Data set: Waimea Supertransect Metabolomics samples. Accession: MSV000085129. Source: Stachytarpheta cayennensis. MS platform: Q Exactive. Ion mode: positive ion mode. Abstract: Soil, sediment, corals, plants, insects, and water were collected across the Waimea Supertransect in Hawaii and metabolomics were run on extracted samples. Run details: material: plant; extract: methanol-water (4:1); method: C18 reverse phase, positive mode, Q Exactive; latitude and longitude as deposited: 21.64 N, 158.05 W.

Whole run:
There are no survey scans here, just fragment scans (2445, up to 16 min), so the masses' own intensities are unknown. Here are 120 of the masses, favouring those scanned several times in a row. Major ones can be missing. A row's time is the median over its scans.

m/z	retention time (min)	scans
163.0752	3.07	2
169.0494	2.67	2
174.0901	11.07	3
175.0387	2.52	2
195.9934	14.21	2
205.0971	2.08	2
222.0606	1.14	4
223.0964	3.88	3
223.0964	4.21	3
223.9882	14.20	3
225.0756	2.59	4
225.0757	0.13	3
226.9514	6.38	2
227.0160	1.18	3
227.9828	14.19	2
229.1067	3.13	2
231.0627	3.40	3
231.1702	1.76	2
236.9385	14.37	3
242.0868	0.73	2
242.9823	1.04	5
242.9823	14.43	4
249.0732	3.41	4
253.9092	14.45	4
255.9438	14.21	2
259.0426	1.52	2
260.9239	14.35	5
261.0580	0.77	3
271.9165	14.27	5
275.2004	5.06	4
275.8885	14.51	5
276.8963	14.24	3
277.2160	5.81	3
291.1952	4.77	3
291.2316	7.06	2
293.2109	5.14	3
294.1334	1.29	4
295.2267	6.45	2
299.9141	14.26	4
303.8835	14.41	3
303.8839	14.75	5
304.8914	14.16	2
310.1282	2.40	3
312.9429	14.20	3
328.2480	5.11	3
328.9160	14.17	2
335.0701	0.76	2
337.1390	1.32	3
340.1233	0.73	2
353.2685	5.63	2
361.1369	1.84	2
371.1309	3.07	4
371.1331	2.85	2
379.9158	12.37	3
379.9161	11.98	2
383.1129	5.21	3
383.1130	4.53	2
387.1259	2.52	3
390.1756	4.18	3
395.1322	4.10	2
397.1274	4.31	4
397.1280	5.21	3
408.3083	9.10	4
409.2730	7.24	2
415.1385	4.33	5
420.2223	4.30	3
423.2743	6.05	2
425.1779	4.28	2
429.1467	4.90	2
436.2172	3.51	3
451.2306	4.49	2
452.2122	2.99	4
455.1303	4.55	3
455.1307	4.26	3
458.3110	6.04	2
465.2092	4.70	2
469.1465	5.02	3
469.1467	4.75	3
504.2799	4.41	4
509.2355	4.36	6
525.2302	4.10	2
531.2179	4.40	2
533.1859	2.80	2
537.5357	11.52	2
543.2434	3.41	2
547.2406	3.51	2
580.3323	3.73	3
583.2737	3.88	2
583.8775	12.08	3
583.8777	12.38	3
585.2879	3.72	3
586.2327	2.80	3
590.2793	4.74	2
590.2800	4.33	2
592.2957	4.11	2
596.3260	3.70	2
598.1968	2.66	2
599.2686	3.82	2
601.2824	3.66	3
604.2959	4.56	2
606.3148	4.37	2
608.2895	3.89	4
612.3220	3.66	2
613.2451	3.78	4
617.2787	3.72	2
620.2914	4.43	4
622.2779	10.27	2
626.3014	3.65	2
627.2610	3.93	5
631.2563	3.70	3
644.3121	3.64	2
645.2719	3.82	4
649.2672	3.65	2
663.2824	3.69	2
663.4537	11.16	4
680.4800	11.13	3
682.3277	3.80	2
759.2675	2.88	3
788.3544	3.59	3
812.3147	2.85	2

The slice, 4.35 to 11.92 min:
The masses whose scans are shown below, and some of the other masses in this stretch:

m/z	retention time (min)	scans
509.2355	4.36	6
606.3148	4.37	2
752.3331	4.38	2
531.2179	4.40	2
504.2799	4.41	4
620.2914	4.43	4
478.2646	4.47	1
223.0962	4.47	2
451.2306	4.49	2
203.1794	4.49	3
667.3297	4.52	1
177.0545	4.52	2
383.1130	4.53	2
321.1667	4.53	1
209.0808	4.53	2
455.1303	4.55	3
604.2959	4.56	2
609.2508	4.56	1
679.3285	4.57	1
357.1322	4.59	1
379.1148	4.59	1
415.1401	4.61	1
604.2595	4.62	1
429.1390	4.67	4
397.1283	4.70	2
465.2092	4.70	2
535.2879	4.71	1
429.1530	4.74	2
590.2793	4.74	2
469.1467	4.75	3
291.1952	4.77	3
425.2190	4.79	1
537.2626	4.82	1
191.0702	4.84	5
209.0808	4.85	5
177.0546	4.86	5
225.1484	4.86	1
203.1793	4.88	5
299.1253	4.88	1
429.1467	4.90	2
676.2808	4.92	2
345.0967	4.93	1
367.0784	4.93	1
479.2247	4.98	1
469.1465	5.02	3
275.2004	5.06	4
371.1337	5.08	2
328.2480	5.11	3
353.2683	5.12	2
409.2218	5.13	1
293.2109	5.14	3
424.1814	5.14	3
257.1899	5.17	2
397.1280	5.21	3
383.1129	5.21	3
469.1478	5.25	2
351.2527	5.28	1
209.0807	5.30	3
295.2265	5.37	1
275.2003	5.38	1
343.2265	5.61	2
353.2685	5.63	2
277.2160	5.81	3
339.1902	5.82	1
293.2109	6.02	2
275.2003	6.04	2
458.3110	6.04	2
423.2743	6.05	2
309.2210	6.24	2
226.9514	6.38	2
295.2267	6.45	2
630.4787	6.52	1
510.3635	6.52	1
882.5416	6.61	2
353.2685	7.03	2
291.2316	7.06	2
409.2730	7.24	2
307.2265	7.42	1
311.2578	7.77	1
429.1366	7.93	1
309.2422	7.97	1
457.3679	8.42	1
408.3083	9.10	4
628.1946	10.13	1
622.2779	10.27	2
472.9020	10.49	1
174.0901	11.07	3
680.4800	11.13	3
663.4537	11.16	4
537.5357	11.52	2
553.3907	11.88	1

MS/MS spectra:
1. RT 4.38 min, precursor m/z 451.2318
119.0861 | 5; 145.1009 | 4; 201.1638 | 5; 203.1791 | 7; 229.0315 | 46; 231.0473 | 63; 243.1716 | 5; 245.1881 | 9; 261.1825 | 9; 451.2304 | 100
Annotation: Ion C22H36NaO8+, likely [M+Na]+ of C22H36O8; structure open.
Peaks: 119.0861: C9H11+ | 145.1009: C11H13+ | 201.1638: C15H21+ | 203.1791: C15H23+ | 229.0315: C7H10NaO7+ | 231.0473: C7H12NaO7+ | 243.1716: C15H24NaO+ | 245.1881: C15H26NaO+ | 261.1825: C15H26NaO2+ (C7H10O6 lost) | 451.2304: C22H36NaO8+ (precursor)

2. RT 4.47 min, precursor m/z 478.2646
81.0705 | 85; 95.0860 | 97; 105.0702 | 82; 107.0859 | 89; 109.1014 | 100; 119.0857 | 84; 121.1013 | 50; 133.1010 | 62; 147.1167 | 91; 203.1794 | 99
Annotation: Best ion formula, uncertain: C22H40NO10+.
Peaks: 81.0705: C6H9+ | 95.0860: C7H11+ | 105.0702: C8H9+ | 107.0859: C8H11+ | 109.1014: C8H13+ | 119.0857: C9H11+ | 121.1013: C9H13+ | 133.1010: C10H13+ | 147.1167: C11H15+ | 203.1794: C15H23+

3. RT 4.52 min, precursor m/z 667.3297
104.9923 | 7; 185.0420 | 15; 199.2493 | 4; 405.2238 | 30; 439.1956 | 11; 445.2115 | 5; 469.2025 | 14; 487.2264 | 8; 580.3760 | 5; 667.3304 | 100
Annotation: Ion C32H52NaO13+, likely [M+Na]+ of C32H52O13; structure open. This scan alone may not settle the call.
Peaks: 185.0420: C6H10NaO5+ | 405.2238: C21H34NaO6+ | 667.3304: C32H52NaO13+ (precursor)

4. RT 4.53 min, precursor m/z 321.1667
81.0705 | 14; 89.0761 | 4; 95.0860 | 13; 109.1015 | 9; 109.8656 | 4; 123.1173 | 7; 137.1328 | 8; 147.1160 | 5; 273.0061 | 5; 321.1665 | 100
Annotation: Best ion formula, uncertain: C16H26NaO5+. This ion alone may not settle the call.
Peaks: 81.0705: C6H9+ | 95.0860: C7H11+ | 109.1015: C8H13+ | 123.1173: C9H15+ (C7H11NaO5 lost) | 137.1328: C10H17+ (C6H9NaO5 lost) | 147.1160: C11H15+ (C5H11NaO5 lost) | 321.1665: C16H26NaO5+ (precursor)

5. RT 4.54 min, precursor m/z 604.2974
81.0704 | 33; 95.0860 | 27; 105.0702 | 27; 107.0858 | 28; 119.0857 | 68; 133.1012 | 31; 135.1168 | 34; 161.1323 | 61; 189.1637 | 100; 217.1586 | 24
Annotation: Best ion formula, uncertain: C28H46NO13+. This ion alone may not settle the call.
Peaks: 81.0704: C6H9+ | 95.0860: C7H11+ | 105.0702: C8H9+ | 107.0858: C8H11+ | 119.0857: C9H11+ | 133.1012: C10H13+ | 135.1168: C10H15+ | 161.1323: C12H17+ | 189.1637: C14H21+ | 217.1586: C15H21O+

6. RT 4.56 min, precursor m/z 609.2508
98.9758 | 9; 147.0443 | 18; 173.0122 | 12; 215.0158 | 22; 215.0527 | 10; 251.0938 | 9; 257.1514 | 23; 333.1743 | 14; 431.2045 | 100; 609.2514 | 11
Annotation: Ion C28H42NaO13+, likely [M+Na]+ of C28H42O13; structure open.
Peaks: 147.0443: C9H7O2+ | 215.0158: C6H8NaO7+ | 215.0527: C7H12NaO6+ | 257.1514: C15H22NaO2+ | 431.2045: C22H32NaO7+ (C6H10O6 lost) | 609.2514: C28H42NaO13+ (precursor)

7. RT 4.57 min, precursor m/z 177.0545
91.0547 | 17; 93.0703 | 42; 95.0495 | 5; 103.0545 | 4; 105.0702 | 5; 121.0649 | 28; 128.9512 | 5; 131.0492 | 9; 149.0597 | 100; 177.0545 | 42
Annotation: The ion is C10H9O3+.
Peaks: 91.0547: C7H7+ (C3H2O3 lost) | 93.0703: C7H9+ (C3O3 lost) | 95.0495: C6H7O+ (C4H2O2 lost) | 105.0702: C8H9+ (C2O3 lost) | 121.0649: C8H9O+ (C2O2 lost) | 131.0492: C9H7O+ (CH2O2 lost) | 149.0597: C9H9O2+ (CO lost) | 177.0545: C10H9O3+ (precursor)

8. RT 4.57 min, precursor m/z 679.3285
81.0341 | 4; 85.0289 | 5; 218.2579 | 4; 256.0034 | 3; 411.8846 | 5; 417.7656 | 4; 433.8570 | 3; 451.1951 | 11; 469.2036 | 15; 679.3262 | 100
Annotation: Low-mass fragments fit 85.0289 C4H5O2+, 81.0341 C5H5O+. No formula scored well. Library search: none.

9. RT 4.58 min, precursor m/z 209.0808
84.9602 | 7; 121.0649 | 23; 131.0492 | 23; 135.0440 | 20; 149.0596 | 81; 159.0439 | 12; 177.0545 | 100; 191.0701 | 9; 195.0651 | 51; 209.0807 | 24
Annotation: The ion is C11H13O4+. Possibly formed in the source.
Peaks: 121.0649: C8H9O+ (C3H4O3 lost) | 131.0492: C9H7O+ (C2H6O3 lost) | 135.0440: C8H7O2+ (C3H6O2 lost) | 149.0596: C9H9O2+ (C2H4O2 lost) | 159.0439: C10H7O2+ | 177.0545: C10H9O3+ (CH4O lost) | 191.0701: C11H11O3+ (H2O lost) | 195.0651: C10H11O4+ (CH2 lost) | 209.0807: C11H13O4+ (precursor)

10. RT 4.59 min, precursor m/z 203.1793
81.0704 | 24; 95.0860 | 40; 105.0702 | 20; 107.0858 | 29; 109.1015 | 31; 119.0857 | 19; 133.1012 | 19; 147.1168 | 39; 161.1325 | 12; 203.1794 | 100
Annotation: The ion is C15H23+.
Peaks: 81.0704: C6H9+ (C9H14 lost) | 95.0860: C7H11+ (C8H12 lost) | 105.0702: C8H9+ (C7H14 lost) | 107.0858: C8H11+ (C7H12 lost) | 109.1015: C8H13+ (C7H10 lost) | 119.0857: C9H11+ (C6H12 lost) | 133.1012: C10H13+ (C5H10 lost) | 147.1168: C11H15+ (C4H8 lost) | 161.1325: C12H17+ (C3H6 lost) | 203.1794: C15H23+ (precursor)

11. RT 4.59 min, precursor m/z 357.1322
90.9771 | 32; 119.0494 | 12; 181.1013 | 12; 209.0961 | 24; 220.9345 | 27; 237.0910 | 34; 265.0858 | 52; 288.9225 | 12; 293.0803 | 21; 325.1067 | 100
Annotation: Ion C20H21O6+, likely [M+H]+ of C20H20O6; structure open.
Peaks: 119.0494: C8H7O+ | 181.1013: C14H13+ (C6H8O6 lost) | 209.0961: C15H13O+ (C5H8O5 lost) | 237.0910: C16H13O2+ (C4H8O4 lost) | 265.0858: C17H13O3+ (C3H8O3 lost) | 293.0803: C18H13O4+ | 325.1067: C19H17O5+ (CH4O lost)

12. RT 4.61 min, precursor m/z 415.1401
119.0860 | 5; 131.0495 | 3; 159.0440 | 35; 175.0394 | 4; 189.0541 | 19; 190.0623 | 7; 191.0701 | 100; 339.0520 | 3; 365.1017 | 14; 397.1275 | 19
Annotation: The ion is C22H23O8+.
Peaks: 119.0860: C9H11+ | 159.0440: C10H7O2+ | 189.0541: C11H9O3+ | 191.0701: C11H11O3+ | 365.1017: C21H17O6+ | 397.1275: C22H21O7+ (H2O lost)

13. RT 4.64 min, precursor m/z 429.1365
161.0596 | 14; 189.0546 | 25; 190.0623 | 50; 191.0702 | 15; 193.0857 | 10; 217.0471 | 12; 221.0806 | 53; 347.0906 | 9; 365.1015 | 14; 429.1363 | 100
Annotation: Ion C17H26NaO11+, likely [M+Na]+ of C17H26O11; structure open. This ion alone may not settle the call.
Peaks: 161.0596: C10H9O2+ | 189.0546: C11H9O3+ | 190.0623: C11H10O3+• | 191.0702: C11H11O3+ | 193.0857: C11H13O3+ | 217.0471: C10H10NaO4+ | 221.0806: C12H13O4+ | 429.1363: C17H26NaO11+ (precursor)

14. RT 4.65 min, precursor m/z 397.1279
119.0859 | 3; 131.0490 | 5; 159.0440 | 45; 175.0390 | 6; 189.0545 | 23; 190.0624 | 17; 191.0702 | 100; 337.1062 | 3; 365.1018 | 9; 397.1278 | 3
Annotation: The ion is C22H21O7+.
Peaks: 131.0490: C9H7O+ | 159.0440: C10H7O2+ | 175.0390: C10H7O3+ | 189.0545: C11H9O3+ | 190.0624: C11H10O3+• | 191.0702: C11H11O3+ | 365.1018: C21H17O6+ (CH4O lost) | 397.1278: C22H21O7+ (precursor)

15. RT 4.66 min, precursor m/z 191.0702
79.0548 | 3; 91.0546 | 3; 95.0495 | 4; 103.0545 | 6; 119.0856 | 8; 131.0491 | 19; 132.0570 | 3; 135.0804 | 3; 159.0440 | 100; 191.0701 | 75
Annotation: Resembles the [M+H-H2O]+ spectrum of Sinapyl alcohol (COc1cc(C=CCO)cc(OC)c1O, m/z 193.0859); the precursor differs by -H2. Ion formula C11H11O3+. The scaffold is a hypothesis.
Peaks: 79.0548: C6H7+ (C5H4O3 lost) | 91.0546: C7H7+ (C4H4O3 lost) | 95.0495: C6H7O+ (C5H4O2 lost) | 103.0545: C8H7+ (C3H4O3 lost) | 119.0856: C9H11+ (C2O3 lost) | 131.0491: C9H7O+ (C2H4O2 lost) | 135.0804: C9H11O+ (C2O2 lost) | 159.0440: C10H7O2+ (CH4O lost) | 191.0701: C11H11O3+ (precursor)

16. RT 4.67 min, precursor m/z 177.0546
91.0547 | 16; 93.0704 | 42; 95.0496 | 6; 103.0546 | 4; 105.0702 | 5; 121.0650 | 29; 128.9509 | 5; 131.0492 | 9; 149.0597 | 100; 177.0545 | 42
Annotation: The ion is C10H9O3+.
Peaks: 91.0547: C7H7+ (C3H2O3 lost) | 93.0704: C7H9+ (C3O3 lost) | 95.0496: C6H7O+ (C4H2O2 lost) | 103.0546: C8H7+ (C2H2O3 lost) | 105.0702: C8H9+ (C2O3 lost) | 121.0650: C8H9O+ (C2O2 lost) | 131.0492: C9H7O+ (CH2O2 lost) | 149.0597: C9H9O2+ (CO lost) | 177.0545: C10H9O3+ (precursor)

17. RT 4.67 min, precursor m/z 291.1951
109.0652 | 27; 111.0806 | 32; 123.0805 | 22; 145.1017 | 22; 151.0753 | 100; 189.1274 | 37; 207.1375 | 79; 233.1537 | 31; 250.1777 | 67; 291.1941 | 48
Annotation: The ion is C18H27O3+.
Peaks: 109.0652: C7H9O+ (C11H18O2 lost) | 111.0806: C7H11O+ (C11H16O2 lost) | 123.0805: C8H11O+ (C10H16O2 lost) | 145.1017: C11H13+ (C7H14O3 lost) | 151.0753: C9H11O2+ (C9H16O lost) | 189.1274: C13H17O+ (C5H10O2 lost) | 207.1375: C13H19O2+ (C5H8O lost) | 233.1537: C15H21O2+ (C3H6O lost) | 291.1941: C18H27O3+ (precursor)

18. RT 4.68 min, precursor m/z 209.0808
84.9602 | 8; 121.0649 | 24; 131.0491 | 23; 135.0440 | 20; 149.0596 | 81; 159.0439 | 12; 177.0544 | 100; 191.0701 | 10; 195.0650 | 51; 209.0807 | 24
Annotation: The ion is C11H13O4+. Possibly formed in the source.
Peaks: 121.0649: C8H9O+ (C3H4O3 lost) | 131.0491: C9H7O+ (C2H6O3 lost) | 135.0440: C8H7O2+ (C3H6O2 lost) | 149.0596: C9H9O2+ (C2H4O2 lost) | 159.0439: C10H7O2+ | 177.0544: C10H9O3+ (CH4O lost) | 191.0701: C11H11O3+ (H2O lost) | 195.0650: C10H11O4+ (CH2 lost) | 209.0807: C11H13O4+ (precursor)

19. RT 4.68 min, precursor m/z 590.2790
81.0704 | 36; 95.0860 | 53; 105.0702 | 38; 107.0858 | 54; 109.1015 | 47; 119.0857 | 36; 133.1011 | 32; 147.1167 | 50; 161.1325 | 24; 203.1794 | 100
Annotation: Ion C27H44NO13+, likely [M+NH4]+ of C27H40O13; structure open.
Peaks: 81.0704: C6H9+ | 95.0860: C7H11+ | 105.0702: C8H9+ | 107.0858: C8H11+ | 109.1015: C8H13+ | 119.0857: C9H11+ | 133.1011: C10H13+ | 147.1167: C11H15+ | 161.1325: C12H17+ | 203.1794: C15H23+

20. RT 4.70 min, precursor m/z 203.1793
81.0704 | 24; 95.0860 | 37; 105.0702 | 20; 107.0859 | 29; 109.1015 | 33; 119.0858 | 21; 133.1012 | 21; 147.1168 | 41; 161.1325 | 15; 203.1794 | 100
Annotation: The ion is C15H23+.
Peaks: 81.0704: C6H9+ (C9H14 lost) | 95.0860: C7H11+ (C8H12 lost) | 105.0702: C8H9+ (C7H14 lost) | 107.0859: C8H11+ (C7H12 lost) | 109.1015: C8H13+ (C7H10 lost) | 119.0858: C9H11+ (C6H12 lost) | 133.1012: C10H13+ (C5H10 lost) | 147.1168: C11H15+ (C4H8 lost) | 161.1325: C12H17+ (C3H6 lost) | 203.1794: C15H23+ (precursor)

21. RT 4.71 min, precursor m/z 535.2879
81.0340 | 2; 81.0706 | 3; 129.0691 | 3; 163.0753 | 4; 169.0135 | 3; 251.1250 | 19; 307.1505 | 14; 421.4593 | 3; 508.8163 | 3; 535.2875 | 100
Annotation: Ion C27H44NaO9+, likely [M+Na]+ of C27H44O9; structure open.
Peaks: 81.0340: C5H5O+ | 81.0706: C6H9+ | 129.0691: C10H9+ | 163.0753: C10H11O2+ | 169.0135: C7H5O5+ | 251.1250: C12H20NaO4+ | 535.2875: C27H44NaO9+ (precursor)

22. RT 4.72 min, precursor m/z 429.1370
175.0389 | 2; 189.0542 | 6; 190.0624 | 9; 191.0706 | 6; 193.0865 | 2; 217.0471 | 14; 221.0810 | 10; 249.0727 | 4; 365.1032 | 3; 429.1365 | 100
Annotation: Ion C17H26NaO11+, likely [M+Na]+ of C17H26O11; structure open. Class: Prenol lipids. This ion alone may not settle the call.
Peaks: 175.0389: C10H7O3+ | 189.0542: C11H9O3+ | 190.0624: C11H10O3+• | 191.0706: C11H11O3+ | 193.0865: C11H13O3+ | 217.0471: C10H10NaO4+ | 221.0810: C12H13O4+ | 249.0727: C11H14NaO5+ (C6H12O6 lost) | 429.1365: C17H26NaO11+ (precursor)

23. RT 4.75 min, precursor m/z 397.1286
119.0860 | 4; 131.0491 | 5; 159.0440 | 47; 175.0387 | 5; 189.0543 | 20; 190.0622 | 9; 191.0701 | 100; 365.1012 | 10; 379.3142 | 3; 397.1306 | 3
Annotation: The ion is C22H21O7+.
Peaks: 131.0491: C9H7O+ | 159.0440: C10H7O2+ | 175.0387: C10H7O3+ | 189.0543: C11H9O3+ | 191.0701: C11H11O3+ | 365.1012: C21H17O6+ (CH4O lost) | 397.1306: C22H21O7+ (precursor)

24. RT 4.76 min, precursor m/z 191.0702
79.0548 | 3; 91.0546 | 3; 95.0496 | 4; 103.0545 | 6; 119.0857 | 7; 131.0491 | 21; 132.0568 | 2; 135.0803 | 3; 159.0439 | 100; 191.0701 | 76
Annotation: Level 3: related to the [M+H-H2O]+ ion of Sinapyl alcohol, COc1cc(C=CCO)cc(OC)c1O, with -H2 (-2.0157 Da). That gives C11H11O3+. Treat the relationship as a lead only.
Peaks: 79.0548: C6H7+ (C5H4O3 lost) | 91.0546: C7H7+ (C4H4O3 lost) | 95.0496: C6H7O+ (C5H4O2 lost) | 103.0545: C8H7+ (C3H4O3 lost) | 119.0857: C9H11+ (C2O3 lost) | 131.0491: C9H7O+ (C2H4O2 lost) | 135.0803: C9H11O+ (C2O2 lost) | 159.0439: C10H7O2+ (CH4O lost) | 191.0701: C11H11O3+ (precursor)

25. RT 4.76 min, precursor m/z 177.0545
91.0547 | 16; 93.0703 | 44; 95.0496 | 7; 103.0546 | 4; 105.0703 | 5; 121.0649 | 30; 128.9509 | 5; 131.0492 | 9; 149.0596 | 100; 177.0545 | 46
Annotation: The ion is C10H9O3+. Class: Benzofurans.
Peaks: 91.0547: C7H7+ (C3H2O3 lost) | 93.0703: C7H9+ (C3O3 lost) | 95.0496: C6H7O+ (C4H2O2 lost) | 105.0703: C8H9+ (C2O3 lost) | 121.0649: C8H9O+ (C2O2 lost) | 131.0492: C9H7O+ (CH2O2 lost) | 149.0596: C9H9O2+ (CO lost) | 177.0545: C10H9O3+ (precursor)

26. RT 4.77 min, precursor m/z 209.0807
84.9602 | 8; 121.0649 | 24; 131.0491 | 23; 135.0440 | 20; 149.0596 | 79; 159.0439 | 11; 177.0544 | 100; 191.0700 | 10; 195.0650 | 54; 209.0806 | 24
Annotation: The ion is C11H13O4+.
Peaks: 121.0649: C8H9O+ (C3H4O3 lost) | 131.0491: C9H7O+ (C2H6O3 lost) | 135.0440: C8H7O2+ (C3H6O2 lost) | 149.0596: C9H9O2+ (C2H4O2 lost) | 159.0439: C10H7O2+ | 177.0544: C10H9O3+ (CH4O lost) | 191.0700: C11H11O3+ (H2O lost) | 195.0650: C10H11O4+ (CH2 lost) | 209.0806: C11H13O4+ (precursor)

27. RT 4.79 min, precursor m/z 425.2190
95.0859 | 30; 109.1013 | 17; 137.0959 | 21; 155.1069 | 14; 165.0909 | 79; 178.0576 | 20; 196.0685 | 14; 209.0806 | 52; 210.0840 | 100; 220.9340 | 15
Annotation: Low-mass fragments fit 155.1069 C9H15O2+, 137.0959 C9H13O+, 109.1013 C8H13+, 95.0859 C7H11+. No formula scored well. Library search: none.

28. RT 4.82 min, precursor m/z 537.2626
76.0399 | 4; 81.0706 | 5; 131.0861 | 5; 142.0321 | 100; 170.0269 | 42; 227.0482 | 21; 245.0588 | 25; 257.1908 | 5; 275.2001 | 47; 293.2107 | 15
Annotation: Ranked ion formulas (unconfirmed): C27H41N2O7S+, score 0.55. If right, neutral C27H37NO7S, [M+NH4]+. If C27H41N2O7S+: assigned ions: 293.2107 C18H29O3+, 275.2001 C18H27O2+, 257.1908 C18H25O+, 245.0588 C9H13N2O4S+, 227.0482 C9H11N2O3S+, 170.0269 C7H8NO2S+, 142.0321 C6H8NOS+, 131.0861 C10H11+, 81.0706 C6H9+, 76.0399 C2H6NO2+. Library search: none.

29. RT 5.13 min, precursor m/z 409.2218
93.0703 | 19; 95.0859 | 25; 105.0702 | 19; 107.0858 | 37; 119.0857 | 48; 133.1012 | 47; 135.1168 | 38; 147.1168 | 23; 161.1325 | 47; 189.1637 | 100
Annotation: Ion C22H33O7+, likely [M+H]+ of C22H32O7; structure open.
Peaks: 93.0703: C7H9+ | 95.0859: C7H11+ | 105.0702: C8H9+ | 107.0858: C8H11+ | 119.0857: C9H11+ | 133.1012: C10H13+ | 135.1168: C10H15+ | 147.1168: C11H15+ | 161.1325: C12H17+ | 189.1637: C14H21+

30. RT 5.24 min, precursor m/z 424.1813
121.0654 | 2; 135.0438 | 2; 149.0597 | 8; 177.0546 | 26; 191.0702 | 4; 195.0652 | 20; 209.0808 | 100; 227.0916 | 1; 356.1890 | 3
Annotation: Ion C17H30NO11+, likely [M+NH4]+ of C17H26O11; structure open.
Possible structures for C17H26O11 [M+NH4]+ (probability): Ipolamiide, COC(=O)C1=COC(OC2OC(CO)C(O)C(O)C2O)C2C(C)(O)CCC12O, p=0.29 | 5,9-epi-penstemoside, COC(=O)C1=COC(OC2OC(CO)C(O)C(O)C2O)C2C(C)CC(O)C12O, p=0.06 | Shanzhiside methyl ester, COC(=O)C1=COC(OC2OC(CO)C(O)C(O)C2O)C2C1C(O)CC2(C)O, p=0.06 | not listed, p=0.59
Peaks: 149.0597: C9H9O2+ | 177.0546: C10H9O3+ | 195.0652: C10H11O4+ | 209.0808: C11H13O4+

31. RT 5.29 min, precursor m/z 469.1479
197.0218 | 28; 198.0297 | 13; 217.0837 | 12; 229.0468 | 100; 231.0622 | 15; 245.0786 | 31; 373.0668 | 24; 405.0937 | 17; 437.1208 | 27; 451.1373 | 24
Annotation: Ion C18H21F3N8O2P+; neutral C18H20F3N8O2P, RDBE 12; structure open.
Peaks: 373.0668: C12H11F3N7O2P+•

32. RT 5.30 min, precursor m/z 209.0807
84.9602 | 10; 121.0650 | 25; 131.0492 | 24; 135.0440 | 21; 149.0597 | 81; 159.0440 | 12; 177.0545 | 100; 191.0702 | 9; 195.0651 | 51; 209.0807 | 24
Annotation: The ion is C11H13O4+. Possibly formed in the source.
Peaks: 121.0650: C8H9O+ (C3H4O3 lost) | 131.0492: C9H7O+ (C2H6O3 lost) | 135.0440: C8H7O2+ (C3H6O2 lost) | 149.0597: C9H9O2+ (C2H4O2 lost) | 159.0440: C10H7O2+ | 177.0545: C10H9O3+ (CH4O lost) | 191.0702: C11H11O3+ (H2O lost) | 195.0651: C10H11O4+ (CH2 lost) | 209.0807: C11H13O4+ (precursor)

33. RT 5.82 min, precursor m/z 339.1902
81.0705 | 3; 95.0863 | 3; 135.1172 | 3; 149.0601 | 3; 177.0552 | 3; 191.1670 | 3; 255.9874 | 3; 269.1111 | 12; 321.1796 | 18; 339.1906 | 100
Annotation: Mass differences fit H2O to 321.1796. Low-mass fragments fit 135.1172 C10H15+, 81.0705 C6H9+. No formula scored well. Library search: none.

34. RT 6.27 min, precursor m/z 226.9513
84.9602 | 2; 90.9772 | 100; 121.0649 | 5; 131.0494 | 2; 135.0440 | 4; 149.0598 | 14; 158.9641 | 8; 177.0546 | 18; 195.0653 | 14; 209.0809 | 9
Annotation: Reads as salt cluster ion.

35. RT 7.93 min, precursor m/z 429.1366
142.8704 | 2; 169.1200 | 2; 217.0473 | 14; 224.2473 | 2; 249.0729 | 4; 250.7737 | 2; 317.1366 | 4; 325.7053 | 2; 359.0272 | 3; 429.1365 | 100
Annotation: Best ion formula, uncertain: C17H26NaO11+.
Peaks: 169.1200: C8H18NaO2+ | 217.0473: C10H10NaO4+ | 249.0729: C11H14NaO5+ (C6H12O6 lost) | 317.1366: C16H22NaO5+ (CH4O6 lost) | 429.1365: C17H26NaO11+ (precursor)

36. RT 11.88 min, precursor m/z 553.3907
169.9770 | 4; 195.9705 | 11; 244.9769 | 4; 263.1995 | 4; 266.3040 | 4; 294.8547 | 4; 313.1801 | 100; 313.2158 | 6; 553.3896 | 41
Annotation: [M+Na]+ of C30H58O5S; a weak lead is CCCCCCCCCCCCOC(=O)CCSCCC(=O)OCCCCCCC(O)CCCCC or something close to it. This ion alone may not settle the call.
Peaks: 313.1801: C15H30NaO3S+ | 553.3896: C30H58NaO5S+ (precursor)

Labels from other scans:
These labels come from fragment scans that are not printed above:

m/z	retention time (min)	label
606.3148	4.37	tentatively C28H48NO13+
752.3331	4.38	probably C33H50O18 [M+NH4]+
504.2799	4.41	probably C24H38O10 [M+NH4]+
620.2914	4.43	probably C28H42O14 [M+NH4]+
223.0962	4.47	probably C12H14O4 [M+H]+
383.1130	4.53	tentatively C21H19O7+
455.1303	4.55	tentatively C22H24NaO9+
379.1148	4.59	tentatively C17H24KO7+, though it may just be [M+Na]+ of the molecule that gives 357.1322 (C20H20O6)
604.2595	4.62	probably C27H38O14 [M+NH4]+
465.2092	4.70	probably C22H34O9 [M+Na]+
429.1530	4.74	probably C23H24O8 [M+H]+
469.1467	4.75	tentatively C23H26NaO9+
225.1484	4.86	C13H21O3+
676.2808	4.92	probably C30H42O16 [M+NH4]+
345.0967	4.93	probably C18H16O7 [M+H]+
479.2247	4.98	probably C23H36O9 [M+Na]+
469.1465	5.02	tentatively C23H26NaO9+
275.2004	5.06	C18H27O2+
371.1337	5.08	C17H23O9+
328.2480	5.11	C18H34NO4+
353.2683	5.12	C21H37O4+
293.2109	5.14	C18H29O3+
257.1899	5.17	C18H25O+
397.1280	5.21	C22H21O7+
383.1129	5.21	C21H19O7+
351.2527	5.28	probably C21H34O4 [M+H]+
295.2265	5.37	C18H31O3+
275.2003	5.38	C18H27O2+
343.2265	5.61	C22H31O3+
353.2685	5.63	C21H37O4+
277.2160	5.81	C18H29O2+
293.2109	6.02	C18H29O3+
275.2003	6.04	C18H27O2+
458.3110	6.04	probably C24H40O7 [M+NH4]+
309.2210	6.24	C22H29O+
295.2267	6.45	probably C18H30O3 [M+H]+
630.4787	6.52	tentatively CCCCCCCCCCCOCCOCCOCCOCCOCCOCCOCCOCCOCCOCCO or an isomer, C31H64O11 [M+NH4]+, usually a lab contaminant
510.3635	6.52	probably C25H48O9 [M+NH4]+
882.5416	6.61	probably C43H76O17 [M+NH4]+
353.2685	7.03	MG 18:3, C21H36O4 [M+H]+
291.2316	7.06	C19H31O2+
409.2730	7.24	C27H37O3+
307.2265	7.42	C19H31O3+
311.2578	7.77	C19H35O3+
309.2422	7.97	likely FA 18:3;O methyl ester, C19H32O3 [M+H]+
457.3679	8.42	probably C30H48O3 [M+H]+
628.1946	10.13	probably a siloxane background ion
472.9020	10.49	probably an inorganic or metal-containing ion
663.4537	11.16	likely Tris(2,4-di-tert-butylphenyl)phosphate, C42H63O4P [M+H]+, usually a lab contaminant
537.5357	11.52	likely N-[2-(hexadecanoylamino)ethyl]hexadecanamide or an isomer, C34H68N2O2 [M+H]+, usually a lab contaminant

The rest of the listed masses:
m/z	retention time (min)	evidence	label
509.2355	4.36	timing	probably [M+Na]+ of the molecule that gives 504.2799 (C24H38O10)
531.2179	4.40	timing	probably [M+2Na-H]+ of the molecule that gives 504.2799 (C24H38O10)
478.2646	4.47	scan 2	tentatively C22H40NO10+
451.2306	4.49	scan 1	probably C22H36O8 [M+Na]+
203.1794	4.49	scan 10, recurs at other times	C15H23+ (perhaps background, or a peak's tail)
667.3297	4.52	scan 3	probably C32H52O13 [M+Na]+
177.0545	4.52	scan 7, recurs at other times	C10H9O3+ (perhaps background, or a peak's tail)
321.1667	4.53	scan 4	tentatively C16H26NaO5+
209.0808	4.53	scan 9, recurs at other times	C11H13O4+ (perhaps background, or a peak's tail)
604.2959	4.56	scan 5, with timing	probably [M+NH4]+ of the molecule that gives 609.2508 (C28H42O13)
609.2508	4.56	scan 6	probably C28H42O13 [M+Na]+
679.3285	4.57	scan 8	unknown
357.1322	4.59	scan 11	probably C20H20O6 [M+H]+
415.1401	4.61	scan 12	C22H23O8+
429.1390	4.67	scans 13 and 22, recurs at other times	probably C17H26O11 [M+Na]+ (perhaps background, or a peak's tail)
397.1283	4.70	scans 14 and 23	C22H21O7+
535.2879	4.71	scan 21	probably C27H44O9 [M+Na]+
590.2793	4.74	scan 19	probably C27H40O13 [M+NH4]+
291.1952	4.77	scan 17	C18H27O3+
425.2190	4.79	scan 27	unknown
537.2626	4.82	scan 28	unknown
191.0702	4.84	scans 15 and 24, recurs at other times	C11H11O3+ (perhaps background, or a peak's tail)
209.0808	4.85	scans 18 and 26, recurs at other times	C11H13O4+ (perhaps background, or a peak's tail)
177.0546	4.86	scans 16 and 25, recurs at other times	C10H9O3+ (perhaps background, or a peak's tail)
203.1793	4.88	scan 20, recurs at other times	C15H23+ (perhaps background, or a peak's tail)
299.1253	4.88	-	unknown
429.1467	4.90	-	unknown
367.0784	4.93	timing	probably [M+Na]+ of the molecule that gives 345.0967 (C18H16O7)
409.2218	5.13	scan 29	probably C22H32O7 [M+H]+
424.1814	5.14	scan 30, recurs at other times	probably C17H26O11 [M+NH4]+ (perhaps background, or a peak's tail)
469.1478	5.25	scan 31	C18H21F3N8O2P+
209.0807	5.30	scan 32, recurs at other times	C11H13O4+ (perhaps background, or a peak's tail)
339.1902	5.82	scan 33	unknown
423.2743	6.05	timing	probably [M+H-H2O]+ of the molecule that gives 458.3110 (C24H40O7)
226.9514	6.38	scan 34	probably a salt cluster ion
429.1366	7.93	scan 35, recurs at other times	tentatively C17H26NaO11+ (perhaps background, or a peak's tail)
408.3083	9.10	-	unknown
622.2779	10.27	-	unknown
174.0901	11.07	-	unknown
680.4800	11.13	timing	probably [M+NH4]+ of the molecule that gives 663.4537 (likely Tris(2,4-di-tert-butylphenyl)phosphate), usually a lab contaminant
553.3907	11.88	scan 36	tentatively CCCCCCCCCCCCOC(=O)CCSCCC(=O)OCCCCCCC(O)CCCCC or an isomer, C30H58O5S [M+Na]+, usually a lab contaminant

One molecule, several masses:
- At 4.41 min, 3 masses probably come from one molecule, C24H38O10: 504.2799 [M+NH4]+, 509.2355 [M+Na]+ and 531.2179 [M+2Na-H]+.
- At 4.56 min, 2 masses probably come from one molecule, C28H42O13: 609.2508 [M+Na]+ and 604.2959 [M+NH4]+.
- At 4.93 min, 2 masses probably come from one molecule, C18H16O7: 345.0967 [M+H]+ and 367.0784 [M+Na]+.
- At 6.04 min, 2 masses probably come from one molecule, C24H40O7: 458.3110 [M+NH4]+ and 423.2743 [M+H-H2O]+.
- At 11.16 min, 2 masses probably come from one molecule, likely Tris(2,4-di-tert-butylphenyl)phosphate (C42H63O4P), usually a lab contaminant: 663.4537 [M+H]+ and 680.4800 [M+NH4]+.